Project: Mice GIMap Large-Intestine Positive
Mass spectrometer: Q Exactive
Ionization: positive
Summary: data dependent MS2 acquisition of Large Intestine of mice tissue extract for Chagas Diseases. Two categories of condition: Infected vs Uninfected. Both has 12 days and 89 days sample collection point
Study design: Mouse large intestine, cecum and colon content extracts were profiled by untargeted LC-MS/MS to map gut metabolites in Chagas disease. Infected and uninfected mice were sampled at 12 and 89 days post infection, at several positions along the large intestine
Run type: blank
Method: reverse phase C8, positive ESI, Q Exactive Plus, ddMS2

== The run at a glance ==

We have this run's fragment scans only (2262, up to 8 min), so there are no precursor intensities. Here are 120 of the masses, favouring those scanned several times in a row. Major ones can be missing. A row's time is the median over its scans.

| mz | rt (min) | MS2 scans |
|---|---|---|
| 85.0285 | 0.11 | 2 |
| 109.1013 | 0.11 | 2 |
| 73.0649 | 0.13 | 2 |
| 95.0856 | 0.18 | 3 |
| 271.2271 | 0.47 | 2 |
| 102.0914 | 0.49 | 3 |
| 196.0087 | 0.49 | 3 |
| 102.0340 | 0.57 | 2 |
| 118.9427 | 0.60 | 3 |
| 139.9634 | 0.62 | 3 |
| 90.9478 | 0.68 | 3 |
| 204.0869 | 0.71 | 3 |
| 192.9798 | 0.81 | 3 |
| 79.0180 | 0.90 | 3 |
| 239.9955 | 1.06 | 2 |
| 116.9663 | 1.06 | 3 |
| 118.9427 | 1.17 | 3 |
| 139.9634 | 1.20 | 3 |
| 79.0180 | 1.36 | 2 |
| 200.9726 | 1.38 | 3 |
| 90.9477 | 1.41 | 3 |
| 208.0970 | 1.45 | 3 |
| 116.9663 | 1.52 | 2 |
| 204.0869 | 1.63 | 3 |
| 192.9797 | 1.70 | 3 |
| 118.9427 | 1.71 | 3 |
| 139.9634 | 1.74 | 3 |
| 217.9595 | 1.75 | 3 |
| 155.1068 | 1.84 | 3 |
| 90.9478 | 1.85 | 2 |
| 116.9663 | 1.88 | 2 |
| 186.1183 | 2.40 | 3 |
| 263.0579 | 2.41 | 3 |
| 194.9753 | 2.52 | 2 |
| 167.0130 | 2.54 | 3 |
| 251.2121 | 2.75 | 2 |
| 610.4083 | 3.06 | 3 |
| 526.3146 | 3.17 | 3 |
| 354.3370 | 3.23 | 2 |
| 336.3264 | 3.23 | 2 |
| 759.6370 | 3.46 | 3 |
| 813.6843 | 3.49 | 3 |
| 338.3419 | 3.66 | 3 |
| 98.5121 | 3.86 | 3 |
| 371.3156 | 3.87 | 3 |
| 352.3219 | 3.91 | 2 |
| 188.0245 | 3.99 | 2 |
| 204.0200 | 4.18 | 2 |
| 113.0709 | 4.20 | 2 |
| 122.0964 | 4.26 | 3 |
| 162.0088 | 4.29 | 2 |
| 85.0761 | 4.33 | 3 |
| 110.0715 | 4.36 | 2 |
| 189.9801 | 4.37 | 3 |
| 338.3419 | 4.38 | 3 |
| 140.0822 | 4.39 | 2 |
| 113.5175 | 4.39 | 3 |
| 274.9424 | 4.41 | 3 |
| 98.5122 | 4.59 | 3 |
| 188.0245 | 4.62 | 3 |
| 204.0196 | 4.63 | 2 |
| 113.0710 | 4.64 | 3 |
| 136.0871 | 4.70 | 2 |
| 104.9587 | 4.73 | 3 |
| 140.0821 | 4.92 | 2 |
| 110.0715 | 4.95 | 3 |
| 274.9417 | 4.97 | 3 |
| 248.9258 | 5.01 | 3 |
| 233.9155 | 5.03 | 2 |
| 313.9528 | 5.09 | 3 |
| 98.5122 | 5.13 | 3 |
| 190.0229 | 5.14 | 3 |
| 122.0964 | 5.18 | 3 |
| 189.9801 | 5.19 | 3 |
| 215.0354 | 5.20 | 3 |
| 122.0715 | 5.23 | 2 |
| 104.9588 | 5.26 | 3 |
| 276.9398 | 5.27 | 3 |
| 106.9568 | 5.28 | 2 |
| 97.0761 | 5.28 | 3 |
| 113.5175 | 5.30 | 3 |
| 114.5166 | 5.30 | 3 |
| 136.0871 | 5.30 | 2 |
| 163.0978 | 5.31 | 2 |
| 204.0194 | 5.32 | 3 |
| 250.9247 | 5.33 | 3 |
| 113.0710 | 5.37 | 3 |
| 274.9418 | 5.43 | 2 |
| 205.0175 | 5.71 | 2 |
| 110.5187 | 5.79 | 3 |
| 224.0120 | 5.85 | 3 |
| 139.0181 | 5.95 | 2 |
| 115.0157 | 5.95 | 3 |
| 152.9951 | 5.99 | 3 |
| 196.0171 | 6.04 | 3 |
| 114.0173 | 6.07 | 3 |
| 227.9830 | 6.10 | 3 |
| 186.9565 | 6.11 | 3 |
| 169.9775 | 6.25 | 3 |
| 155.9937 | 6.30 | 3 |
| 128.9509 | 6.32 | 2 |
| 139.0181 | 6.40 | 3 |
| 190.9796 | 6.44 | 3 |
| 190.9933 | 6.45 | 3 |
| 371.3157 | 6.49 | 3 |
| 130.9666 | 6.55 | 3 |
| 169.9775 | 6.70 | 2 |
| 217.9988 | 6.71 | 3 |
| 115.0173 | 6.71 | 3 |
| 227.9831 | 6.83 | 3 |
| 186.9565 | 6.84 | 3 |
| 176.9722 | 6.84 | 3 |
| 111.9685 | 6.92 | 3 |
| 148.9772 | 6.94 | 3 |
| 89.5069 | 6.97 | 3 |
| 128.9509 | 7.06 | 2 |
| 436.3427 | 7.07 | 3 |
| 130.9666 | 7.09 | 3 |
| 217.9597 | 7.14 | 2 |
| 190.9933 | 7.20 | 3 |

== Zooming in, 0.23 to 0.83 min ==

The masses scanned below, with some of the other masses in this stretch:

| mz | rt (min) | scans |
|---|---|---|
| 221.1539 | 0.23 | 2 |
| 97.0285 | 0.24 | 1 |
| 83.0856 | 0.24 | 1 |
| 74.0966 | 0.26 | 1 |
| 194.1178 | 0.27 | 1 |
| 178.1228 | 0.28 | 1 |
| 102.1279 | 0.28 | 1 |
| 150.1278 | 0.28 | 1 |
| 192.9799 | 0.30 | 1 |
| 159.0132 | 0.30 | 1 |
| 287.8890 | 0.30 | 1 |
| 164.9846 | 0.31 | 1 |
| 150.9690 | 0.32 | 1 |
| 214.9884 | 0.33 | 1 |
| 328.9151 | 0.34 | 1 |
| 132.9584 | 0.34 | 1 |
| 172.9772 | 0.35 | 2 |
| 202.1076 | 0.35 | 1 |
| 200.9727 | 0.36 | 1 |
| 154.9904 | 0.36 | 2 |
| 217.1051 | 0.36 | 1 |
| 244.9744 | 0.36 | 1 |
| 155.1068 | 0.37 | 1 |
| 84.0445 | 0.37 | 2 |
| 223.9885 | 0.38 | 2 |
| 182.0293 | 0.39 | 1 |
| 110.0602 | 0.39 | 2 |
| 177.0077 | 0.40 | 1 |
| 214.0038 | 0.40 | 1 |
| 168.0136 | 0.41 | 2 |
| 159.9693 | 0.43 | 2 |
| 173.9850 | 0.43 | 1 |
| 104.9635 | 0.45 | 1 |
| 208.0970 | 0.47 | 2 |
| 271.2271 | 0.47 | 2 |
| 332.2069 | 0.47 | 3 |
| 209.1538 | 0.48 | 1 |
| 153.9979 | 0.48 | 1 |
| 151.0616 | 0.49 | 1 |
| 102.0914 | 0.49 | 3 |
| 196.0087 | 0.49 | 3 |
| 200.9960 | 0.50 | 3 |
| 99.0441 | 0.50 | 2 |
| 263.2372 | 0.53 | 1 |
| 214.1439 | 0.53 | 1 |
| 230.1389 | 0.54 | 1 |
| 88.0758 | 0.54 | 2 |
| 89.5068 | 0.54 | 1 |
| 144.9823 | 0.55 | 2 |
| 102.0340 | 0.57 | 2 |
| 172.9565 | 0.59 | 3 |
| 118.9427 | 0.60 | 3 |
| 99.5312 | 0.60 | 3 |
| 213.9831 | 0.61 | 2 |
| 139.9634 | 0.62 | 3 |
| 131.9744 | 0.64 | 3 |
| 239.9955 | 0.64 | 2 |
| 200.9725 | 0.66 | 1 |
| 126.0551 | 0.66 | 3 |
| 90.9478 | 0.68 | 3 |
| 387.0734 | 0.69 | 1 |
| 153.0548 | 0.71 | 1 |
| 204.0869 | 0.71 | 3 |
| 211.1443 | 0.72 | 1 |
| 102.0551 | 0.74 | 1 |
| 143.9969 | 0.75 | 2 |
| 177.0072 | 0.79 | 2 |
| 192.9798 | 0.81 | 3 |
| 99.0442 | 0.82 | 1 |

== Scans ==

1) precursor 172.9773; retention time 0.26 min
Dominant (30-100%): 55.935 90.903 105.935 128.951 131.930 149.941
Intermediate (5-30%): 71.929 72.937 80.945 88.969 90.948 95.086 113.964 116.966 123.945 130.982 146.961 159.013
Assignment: Likely inorganic or metal-containing ion. Confidence 0.80.

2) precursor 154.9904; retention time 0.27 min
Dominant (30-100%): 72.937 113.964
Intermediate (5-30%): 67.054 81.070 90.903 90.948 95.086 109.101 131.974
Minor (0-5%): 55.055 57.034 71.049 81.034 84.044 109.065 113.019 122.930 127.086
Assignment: Reads as iron adduct ion (FeC4H7N2O+). Confidence 0.91.

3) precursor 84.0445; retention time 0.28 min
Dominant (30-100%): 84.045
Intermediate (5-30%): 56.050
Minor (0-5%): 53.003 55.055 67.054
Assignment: C4H6NO+; most likely C4H5NO as [M+H]+. No structure assigned. Confidence 0.80.

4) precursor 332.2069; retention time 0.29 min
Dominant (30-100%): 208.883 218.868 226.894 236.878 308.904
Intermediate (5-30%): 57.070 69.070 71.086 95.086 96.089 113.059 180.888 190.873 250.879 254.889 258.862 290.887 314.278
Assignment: Small ions: 113.059 C6H9O2+, 95.086 C7H11+, 71.086 C5H11+, 69.070 C5H9+, 57.070 C4H9+.

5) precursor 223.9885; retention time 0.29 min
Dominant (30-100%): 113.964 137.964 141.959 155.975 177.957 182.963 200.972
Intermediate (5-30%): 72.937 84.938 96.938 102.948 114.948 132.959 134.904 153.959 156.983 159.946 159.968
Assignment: Likely inorganic or metal-containing ion. This scan alone may not settle the call. Confidence 0.78.

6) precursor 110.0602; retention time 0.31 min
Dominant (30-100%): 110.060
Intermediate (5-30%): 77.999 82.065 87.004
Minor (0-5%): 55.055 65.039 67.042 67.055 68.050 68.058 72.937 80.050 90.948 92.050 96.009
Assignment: Assigned ions: 92.050 C6H6N+, 82.065 C5H8N+, 80.050 C5H6N+, 68.050 C4H6N+, 67.055 C5H7+, 65.039 C5H5+. Ion formula probably C6H8NO+.

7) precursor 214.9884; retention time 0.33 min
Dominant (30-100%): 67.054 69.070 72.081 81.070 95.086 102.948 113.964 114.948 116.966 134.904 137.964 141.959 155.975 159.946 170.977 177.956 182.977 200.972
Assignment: Likely inorganic or metal-containing ion. Confidence 0.80.

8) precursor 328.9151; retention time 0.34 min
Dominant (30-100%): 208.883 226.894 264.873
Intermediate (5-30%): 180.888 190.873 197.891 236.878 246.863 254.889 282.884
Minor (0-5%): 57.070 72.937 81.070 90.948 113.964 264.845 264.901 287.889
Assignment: Likely inorganic or metal-containing ion. Confidence 0.80.

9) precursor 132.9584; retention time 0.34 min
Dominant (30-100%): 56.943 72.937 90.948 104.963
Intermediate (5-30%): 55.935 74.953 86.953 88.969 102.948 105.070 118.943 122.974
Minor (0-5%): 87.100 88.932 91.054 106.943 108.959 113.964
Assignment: Likely inorganic or metal-containing ion. Confidence 0.80.

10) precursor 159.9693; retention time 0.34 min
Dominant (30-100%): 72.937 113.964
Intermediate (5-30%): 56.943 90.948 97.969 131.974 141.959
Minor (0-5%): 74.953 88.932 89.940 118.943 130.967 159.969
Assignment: Likely inorganic or metal-containing ion. Confidence 0.80.

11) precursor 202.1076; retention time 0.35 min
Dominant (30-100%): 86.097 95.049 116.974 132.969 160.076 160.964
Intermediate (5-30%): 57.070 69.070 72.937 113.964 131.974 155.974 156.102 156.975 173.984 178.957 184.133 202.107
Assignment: Peaks explained: 156.102 C8H14NO2+, 95.049 C6H7O+, 86.097 C5H12N+. Ion formula probably C9H16NO4+. Some main peaks are unassigned, so the spectrum may be mixed.

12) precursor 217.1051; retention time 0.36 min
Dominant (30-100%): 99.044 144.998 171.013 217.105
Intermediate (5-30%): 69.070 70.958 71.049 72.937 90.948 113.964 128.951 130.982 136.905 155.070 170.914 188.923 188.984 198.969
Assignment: Small ions: 155.070 C8H11O3+.

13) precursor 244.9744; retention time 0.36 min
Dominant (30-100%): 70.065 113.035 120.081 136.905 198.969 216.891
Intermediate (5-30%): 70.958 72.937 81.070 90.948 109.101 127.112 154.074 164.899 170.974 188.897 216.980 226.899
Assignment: Mass differences fit CO to 216.980, CH2O2 to 198.969, C2H2O3 to 170.974.

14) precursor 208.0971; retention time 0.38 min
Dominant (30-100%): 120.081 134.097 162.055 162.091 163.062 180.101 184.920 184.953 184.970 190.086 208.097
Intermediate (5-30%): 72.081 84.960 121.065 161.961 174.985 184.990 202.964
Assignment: Assigned product ions: 190.086 C11H12NO2+, 162.091 C10H12NO+, 162.055 C9H8NO2+, 134.097 C9H12N+. C11H14NO3+; most likely C11H13NO3 as [M+H]+. No structure assigned.

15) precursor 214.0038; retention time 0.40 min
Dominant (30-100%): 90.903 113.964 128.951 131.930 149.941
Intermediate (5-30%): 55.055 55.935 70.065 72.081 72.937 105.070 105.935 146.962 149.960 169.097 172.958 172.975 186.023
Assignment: Likely inorganic or metal-containing ion. Confidence 0.80.

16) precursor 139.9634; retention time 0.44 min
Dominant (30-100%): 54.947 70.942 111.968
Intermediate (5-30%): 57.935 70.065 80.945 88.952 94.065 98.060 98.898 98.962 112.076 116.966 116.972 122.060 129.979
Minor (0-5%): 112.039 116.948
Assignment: Likely inorganic or metal-containing ion. Confidence 0.80.

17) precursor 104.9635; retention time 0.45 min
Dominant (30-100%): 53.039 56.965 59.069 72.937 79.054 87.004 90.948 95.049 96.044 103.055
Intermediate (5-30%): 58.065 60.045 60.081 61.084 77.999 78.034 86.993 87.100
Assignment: Reads as iron adduct ion (FeCH5O2+). Confidence 0.97.

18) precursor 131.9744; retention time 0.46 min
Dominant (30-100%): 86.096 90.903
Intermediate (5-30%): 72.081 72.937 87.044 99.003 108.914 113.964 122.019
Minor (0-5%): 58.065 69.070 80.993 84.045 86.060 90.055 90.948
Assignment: Not annotated.

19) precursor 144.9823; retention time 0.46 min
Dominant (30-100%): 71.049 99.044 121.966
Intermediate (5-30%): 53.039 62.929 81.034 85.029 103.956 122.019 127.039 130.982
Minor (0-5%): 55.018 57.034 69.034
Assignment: Not annotated.

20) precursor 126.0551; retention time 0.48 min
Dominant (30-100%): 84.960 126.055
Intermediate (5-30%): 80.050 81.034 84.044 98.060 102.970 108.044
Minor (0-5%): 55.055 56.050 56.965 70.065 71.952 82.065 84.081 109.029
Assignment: Peaks explained: 108.044 C6H6NO+, 98.060 C5H8NO+, 84.044 C4H6NO+, 80.050 C5H6N+. Ion formula C6H8NO2+; adduct and structure open.

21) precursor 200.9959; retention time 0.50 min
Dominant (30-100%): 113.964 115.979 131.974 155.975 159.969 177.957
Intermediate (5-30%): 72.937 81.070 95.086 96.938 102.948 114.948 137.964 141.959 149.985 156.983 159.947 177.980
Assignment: Likely inorganic or metal-containing ion. Confidence 0.80.

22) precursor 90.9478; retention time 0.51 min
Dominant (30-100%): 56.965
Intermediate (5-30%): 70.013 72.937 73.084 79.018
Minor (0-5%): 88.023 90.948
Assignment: Mass differences fit H2O to 72.937.

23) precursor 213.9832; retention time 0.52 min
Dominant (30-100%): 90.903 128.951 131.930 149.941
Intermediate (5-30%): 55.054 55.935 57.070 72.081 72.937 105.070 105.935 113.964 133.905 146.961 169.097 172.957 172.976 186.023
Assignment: Likely inorganic or metal-containing ion. Confidence 0.80.

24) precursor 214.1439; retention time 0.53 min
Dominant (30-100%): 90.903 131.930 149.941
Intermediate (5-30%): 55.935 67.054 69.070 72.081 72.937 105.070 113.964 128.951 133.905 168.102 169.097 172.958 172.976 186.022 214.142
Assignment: Assigned product ions: 72.081 C4H10N+, 69.070 C5H9+. Ion formula probably C11H20NO3+. Some main peaks are unassigned, so the spectrum may be mixed.

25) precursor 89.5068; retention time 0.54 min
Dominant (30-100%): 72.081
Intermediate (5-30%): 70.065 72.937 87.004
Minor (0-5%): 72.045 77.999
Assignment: No confident match or formula.

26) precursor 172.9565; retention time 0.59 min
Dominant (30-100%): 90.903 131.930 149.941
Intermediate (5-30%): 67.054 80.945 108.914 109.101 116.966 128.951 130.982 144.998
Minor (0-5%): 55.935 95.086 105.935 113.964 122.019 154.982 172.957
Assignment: Likely inorganic or metal-containing ion. Confidence 0.80.

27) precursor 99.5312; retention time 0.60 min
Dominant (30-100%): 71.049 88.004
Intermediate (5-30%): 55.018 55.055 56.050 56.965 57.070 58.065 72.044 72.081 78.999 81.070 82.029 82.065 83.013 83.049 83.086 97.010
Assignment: Unknown.

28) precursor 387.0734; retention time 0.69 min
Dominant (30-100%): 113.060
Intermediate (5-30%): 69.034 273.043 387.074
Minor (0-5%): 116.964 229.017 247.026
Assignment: Small ions: 113.060 C6H9O2+, 69.034 C4H5O+.

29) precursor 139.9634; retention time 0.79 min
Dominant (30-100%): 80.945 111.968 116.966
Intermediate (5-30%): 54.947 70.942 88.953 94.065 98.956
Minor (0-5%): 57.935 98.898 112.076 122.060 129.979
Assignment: Likely inorganic or metal-containing ion. Confidence 0.80.

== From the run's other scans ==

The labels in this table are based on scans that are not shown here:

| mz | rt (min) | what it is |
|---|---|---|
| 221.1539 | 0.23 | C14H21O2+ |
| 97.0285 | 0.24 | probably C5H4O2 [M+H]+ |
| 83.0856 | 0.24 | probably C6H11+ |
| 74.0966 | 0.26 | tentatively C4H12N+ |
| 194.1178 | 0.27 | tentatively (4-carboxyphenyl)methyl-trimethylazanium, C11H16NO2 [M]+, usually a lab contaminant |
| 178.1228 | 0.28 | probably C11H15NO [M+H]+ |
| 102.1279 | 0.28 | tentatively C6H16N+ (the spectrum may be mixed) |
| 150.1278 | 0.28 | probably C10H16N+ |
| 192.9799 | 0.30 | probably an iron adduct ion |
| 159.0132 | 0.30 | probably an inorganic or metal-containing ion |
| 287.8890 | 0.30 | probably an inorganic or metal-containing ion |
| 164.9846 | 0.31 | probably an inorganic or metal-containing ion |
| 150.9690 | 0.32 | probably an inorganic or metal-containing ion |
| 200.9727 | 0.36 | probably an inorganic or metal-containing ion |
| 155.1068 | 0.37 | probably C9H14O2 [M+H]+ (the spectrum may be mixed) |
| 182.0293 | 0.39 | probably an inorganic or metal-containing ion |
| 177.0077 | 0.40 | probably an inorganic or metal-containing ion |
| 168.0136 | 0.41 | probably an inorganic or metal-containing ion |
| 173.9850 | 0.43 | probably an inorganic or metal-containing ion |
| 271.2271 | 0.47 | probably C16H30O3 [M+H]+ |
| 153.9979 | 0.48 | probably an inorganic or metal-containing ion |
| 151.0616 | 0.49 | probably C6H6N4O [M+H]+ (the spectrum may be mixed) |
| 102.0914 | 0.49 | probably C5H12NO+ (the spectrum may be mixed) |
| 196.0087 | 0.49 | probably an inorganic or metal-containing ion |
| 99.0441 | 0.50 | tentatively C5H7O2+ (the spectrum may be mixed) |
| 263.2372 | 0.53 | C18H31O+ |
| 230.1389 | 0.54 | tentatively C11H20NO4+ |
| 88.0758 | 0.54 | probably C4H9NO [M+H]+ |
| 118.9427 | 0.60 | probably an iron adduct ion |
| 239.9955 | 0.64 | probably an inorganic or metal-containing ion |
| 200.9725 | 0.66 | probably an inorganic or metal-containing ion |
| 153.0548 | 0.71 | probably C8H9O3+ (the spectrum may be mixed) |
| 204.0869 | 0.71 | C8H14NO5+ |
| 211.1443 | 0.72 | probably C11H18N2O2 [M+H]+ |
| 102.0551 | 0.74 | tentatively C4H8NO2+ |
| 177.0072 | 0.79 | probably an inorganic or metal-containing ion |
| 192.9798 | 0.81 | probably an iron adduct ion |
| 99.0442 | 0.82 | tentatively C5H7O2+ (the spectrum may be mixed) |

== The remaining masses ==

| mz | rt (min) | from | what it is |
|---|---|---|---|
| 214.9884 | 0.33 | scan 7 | probably an inorganic or metal-containing ion |
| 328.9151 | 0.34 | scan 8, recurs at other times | probably an inorganic or metal-containing ion (perhaps background, or a peak's tail) |
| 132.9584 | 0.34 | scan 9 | probably an inorganic or metal-containing ion |
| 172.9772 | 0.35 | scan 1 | probably an inorganic or metal-containing ion |
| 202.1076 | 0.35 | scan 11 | tentatively C9H16NO4+ (the spectrum may be mixed) |
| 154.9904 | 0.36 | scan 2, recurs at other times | probably an iron adduct ion (perhaps background, or a peak's tail) |
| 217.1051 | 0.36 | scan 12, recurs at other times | unknown (perhaps background, or a peak's tail) |
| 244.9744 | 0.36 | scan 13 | unknown |
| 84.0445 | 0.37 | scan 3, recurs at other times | probably C4H5NO [M+H]+ (perhaps background, or a peak's tail) |
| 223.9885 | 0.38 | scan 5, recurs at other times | probably an inorganic or metal-containing ion (perhaps background, or a peak's tail) |
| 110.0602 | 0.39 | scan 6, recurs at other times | tentatively C6H8NO+ (perhaps background, or a peak's tail) |
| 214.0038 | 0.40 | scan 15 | probably an inorganic or metal-containing ion |
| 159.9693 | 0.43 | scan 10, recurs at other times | probably an inorganic or metal-containing ion (perhaps background, or a peak's tail) |
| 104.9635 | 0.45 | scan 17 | probably an iron adduct ion |
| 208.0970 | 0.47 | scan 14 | probably C11H13NO3 [M+H]+ |
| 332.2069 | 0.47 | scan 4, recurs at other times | unknown (perhaps background, or a peak's tail) |
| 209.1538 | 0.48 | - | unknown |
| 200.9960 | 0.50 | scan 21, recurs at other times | probably an inorganic or metal-containing ion (perhaps background, or a peak's tail) |
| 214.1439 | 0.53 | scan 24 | tentatively C11H20NO3+ (the spectrum may be mixed) |
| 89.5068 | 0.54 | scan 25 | unknown |
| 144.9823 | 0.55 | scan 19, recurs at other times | unknown (perhaps background, or a peak's tail) |
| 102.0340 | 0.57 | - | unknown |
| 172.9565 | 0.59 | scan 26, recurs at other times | probably an inorganic or metal-containing ion (perhaps background, or a peak's tail) |
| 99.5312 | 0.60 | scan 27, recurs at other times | unknown (perhaps background, or a peak's tail) |
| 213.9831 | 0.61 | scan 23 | probably an inorganic or metal-containing ion |
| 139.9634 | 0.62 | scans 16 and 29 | probably an inorganic or metal-containing ion |
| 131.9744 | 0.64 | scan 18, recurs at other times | unknown (perhaps background, or a peak's tail) |
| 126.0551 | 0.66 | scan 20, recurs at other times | probably C6H8NO2+ (perhaps background, or a peak's tail) |
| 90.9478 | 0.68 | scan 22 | unknown |
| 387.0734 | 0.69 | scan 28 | unknown |
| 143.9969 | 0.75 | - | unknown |